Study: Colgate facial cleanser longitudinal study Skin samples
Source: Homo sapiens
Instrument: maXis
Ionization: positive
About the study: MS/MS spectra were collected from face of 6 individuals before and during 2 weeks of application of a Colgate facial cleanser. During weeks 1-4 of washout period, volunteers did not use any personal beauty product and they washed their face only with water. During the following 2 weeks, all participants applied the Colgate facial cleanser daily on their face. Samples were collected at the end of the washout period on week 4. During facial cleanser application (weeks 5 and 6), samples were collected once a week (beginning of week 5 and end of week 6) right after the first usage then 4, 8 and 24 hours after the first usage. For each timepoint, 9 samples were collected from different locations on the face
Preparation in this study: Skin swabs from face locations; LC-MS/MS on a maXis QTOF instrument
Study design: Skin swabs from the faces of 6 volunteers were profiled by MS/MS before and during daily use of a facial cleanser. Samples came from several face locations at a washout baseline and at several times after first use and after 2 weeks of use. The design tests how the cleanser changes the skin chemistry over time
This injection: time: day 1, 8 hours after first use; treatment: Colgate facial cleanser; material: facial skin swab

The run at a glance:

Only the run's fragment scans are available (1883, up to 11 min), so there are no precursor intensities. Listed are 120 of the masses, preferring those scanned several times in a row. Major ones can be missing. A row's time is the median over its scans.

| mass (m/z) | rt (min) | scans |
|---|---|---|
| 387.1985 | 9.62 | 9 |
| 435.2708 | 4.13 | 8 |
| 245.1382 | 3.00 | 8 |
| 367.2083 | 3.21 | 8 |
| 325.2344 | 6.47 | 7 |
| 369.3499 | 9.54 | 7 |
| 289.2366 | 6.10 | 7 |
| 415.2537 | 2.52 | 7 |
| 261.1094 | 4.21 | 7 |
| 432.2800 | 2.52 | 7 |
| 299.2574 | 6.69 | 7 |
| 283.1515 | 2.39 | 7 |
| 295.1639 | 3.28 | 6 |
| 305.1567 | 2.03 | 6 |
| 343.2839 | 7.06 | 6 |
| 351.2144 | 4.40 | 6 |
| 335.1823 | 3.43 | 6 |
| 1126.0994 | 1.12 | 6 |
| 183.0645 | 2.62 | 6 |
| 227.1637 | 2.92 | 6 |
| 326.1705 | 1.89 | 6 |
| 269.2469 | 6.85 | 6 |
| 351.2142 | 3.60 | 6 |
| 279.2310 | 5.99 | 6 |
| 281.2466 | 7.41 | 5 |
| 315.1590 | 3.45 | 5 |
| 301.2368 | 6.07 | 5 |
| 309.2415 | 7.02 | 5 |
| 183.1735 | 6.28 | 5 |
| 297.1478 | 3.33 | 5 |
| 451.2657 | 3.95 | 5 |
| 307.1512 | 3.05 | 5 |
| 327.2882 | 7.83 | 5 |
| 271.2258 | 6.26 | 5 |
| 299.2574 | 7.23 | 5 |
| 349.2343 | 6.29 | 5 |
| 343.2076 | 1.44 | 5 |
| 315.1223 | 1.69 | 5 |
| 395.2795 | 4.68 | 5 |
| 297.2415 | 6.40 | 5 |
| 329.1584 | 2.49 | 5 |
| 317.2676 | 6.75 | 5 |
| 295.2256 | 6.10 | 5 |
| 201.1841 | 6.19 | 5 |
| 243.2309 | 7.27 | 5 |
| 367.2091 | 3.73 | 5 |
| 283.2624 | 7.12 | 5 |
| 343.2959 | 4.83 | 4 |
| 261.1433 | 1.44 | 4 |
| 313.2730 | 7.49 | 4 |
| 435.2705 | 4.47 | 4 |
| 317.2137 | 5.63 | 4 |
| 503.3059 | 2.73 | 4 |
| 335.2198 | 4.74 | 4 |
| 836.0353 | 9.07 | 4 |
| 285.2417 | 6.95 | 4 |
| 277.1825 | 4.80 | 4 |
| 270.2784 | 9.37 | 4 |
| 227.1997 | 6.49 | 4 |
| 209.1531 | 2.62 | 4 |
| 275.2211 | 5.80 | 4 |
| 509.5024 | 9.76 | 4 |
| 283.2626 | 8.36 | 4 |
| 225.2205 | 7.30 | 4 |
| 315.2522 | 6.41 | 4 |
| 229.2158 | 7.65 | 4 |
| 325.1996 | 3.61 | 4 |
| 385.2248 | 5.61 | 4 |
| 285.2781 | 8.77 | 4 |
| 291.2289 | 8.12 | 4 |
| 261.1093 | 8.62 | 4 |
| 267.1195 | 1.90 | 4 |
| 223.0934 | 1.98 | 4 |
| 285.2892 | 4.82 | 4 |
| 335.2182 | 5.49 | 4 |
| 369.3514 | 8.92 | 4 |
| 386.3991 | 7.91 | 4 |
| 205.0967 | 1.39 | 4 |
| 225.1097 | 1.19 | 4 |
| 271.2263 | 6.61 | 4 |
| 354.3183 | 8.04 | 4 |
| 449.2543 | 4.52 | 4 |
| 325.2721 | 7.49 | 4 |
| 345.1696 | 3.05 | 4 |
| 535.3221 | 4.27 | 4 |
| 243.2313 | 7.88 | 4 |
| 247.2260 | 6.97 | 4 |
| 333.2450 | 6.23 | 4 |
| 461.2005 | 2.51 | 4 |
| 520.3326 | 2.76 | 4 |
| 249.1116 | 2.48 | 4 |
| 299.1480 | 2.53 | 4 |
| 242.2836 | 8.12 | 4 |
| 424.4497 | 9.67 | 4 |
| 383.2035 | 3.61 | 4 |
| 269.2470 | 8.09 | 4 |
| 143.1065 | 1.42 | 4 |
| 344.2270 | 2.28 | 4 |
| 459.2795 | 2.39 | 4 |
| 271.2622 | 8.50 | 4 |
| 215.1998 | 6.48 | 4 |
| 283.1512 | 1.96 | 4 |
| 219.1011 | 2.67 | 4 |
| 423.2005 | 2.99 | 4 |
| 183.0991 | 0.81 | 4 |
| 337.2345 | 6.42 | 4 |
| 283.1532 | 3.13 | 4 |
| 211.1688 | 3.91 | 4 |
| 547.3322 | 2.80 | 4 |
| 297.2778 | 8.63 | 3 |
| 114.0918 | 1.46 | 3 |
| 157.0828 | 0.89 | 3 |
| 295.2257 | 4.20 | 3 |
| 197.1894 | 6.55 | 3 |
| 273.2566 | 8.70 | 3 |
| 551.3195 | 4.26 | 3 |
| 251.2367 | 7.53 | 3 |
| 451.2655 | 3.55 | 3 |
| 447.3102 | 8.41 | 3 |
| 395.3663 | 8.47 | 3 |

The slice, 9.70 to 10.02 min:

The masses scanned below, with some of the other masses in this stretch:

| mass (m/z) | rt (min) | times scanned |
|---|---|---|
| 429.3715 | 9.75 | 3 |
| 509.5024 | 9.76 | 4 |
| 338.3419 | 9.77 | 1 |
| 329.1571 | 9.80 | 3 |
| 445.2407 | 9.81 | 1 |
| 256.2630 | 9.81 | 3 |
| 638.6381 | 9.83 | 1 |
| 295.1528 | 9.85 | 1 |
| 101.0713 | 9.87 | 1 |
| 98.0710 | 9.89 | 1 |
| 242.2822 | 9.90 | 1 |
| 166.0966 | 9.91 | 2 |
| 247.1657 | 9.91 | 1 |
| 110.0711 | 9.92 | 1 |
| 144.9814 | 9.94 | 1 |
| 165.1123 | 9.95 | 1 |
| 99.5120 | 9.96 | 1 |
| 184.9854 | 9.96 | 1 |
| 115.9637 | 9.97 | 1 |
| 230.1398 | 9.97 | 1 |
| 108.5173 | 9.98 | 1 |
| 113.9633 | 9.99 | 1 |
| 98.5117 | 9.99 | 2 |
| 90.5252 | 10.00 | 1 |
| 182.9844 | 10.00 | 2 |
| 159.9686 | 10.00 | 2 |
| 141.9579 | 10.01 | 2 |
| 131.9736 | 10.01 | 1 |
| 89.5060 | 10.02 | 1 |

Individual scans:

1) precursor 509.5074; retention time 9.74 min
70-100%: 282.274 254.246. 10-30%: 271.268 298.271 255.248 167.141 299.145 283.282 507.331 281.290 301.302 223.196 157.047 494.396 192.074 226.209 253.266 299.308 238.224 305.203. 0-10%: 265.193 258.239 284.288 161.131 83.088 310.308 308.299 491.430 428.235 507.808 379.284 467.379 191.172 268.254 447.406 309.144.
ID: Tentative composition C32H65N2O2+. A better scan would help confirm this. Much of the strong signal is not assigned to this ion.

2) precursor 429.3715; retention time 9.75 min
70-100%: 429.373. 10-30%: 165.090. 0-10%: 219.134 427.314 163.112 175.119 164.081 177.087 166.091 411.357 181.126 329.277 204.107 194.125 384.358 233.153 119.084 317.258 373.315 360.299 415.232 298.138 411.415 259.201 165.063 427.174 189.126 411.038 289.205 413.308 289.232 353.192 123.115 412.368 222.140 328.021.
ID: The ion is C29H49O2+.

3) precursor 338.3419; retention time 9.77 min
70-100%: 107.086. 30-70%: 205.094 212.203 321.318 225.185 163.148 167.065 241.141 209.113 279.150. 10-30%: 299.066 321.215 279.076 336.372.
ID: The ion is C22H44NO+. A better scan would help confirm this.

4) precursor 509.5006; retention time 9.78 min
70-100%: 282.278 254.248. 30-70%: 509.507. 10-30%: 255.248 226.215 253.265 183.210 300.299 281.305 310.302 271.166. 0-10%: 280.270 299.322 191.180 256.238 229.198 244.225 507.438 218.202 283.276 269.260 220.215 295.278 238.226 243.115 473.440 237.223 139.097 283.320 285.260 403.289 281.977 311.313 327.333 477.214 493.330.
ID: Tentative composition C32H65N2O2+. A better scan would help confirm this. Confidence 0.77.
Fragment ions: 509.507 precursor; 283.276 C17H35N2O+; 282.278 C18H36NO+; 269.260 C16H33N2O+; 254.248 C16H32NO+; 244.225 C14H30NO2+; 226.215 C14H28NO+; 191.180 C14H23+; 183.210 C13H27+
Ranked candidates for C32H64N2O2 [M+H]+: N-[2-(tetradecanoylamino)ethyl]hexadecanamide, CCCCCCCCCCCCCCCC(=O)NCCNC(=O)CCCCCCCCCCCCC 0.10; none of these 0.90

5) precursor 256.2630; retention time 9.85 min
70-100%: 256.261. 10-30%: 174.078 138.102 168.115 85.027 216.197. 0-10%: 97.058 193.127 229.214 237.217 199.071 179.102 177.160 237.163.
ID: Tentative composition C16H34NO+. A better scan would help confirm this.

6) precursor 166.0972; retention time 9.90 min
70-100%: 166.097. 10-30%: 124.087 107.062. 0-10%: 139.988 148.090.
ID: Ion C8H12N3O+, likely [M+H]+ of C8H11N3O; structure open. A better scan would help confirm this. Confidence 0.86.
Fragment ions: 166.097 precursor; 124.087 C6H10N3+ (C2H2O lost)

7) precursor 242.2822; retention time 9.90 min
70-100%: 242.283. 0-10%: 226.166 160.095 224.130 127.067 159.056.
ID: The ion is C16H36N+. A better scan would help confirm this.

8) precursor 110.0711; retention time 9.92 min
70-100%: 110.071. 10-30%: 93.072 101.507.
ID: Tentative composition C5H8N3+. A better scan would help confirm this.

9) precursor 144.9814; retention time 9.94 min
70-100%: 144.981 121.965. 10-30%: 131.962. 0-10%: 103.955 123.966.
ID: Likely inorganic or metal-containing ion. Confidence 0.80.

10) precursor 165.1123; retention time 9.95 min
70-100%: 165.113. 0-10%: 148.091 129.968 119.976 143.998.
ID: Tentative composition C8H13N4+. A better scan would help confirm this.

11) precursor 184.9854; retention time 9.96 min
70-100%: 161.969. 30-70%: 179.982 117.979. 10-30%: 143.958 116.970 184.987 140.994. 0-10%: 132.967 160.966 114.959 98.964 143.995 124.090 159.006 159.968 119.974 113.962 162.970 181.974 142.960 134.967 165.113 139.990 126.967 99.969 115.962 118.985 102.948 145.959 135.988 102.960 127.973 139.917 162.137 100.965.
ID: Likely inorganic or metal-containing ion. Confidence 0.80.

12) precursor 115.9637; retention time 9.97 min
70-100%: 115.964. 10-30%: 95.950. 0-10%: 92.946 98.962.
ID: Likely inorganic or metal-containing ion. A better scan would help confirm this. Confidence 0.71.

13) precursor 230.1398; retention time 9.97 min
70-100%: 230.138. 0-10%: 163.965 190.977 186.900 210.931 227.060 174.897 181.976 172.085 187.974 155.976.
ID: Tentative composition C12H16N5+. Another ion of the same compound would help confirm this.

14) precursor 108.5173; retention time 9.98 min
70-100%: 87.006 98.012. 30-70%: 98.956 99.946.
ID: Likely inorganic or metal-containing ion. A better scan would help confirm this. Confidence 0.76.

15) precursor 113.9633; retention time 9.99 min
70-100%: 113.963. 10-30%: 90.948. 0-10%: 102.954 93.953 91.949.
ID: Likely inorganic or metal-containing ion. A better scan would help confirm this. Confidence 0.74.

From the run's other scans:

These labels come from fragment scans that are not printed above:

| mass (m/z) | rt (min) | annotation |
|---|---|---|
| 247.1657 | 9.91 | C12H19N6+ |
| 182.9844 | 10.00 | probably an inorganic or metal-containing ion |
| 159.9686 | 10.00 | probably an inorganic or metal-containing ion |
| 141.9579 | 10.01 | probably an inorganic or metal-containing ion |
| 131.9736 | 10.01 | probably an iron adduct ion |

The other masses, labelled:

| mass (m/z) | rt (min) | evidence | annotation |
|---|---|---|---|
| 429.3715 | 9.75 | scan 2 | probably C29H49O2+ |
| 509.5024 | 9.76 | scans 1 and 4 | tentatively C32H65N2O2+ (the spectrum may be mixed) |
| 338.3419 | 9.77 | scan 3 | probably C22H44NO+ |
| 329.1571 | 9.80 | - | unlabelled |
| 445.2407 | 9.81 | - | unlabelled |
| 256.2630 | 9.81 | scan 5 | tentatively C16H34NO+ |
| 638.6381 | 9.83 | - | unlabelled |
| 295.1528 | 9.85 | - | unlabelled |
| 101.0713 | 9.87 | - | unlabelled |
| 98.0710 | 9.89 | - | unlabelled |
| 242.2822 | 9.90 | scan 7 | probably C16H36N+ |
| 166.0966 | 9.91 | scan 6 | probably C8H11N3O [M+H]+ |
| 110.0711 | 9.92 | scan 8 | tentatively C5H8N3+ |
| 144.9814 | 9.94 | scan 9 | probably an inorganic or metal-containing ion |
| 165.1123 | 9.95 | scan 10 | tentatively C8H13N4+ |
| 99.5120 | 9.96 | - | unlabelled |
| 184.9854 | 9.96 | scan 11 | probably an inorganic or metal-containing ion |
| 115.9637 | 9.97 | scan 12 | probably an inorganic or metal-containing ion |
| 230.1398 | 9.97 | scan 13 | tentatively C12H16N5+ |
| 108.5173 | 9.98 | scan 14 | probably an inorganic or metal-containing ion |
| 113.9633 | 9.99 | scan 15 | probably an inorganic or metal-containing ion |
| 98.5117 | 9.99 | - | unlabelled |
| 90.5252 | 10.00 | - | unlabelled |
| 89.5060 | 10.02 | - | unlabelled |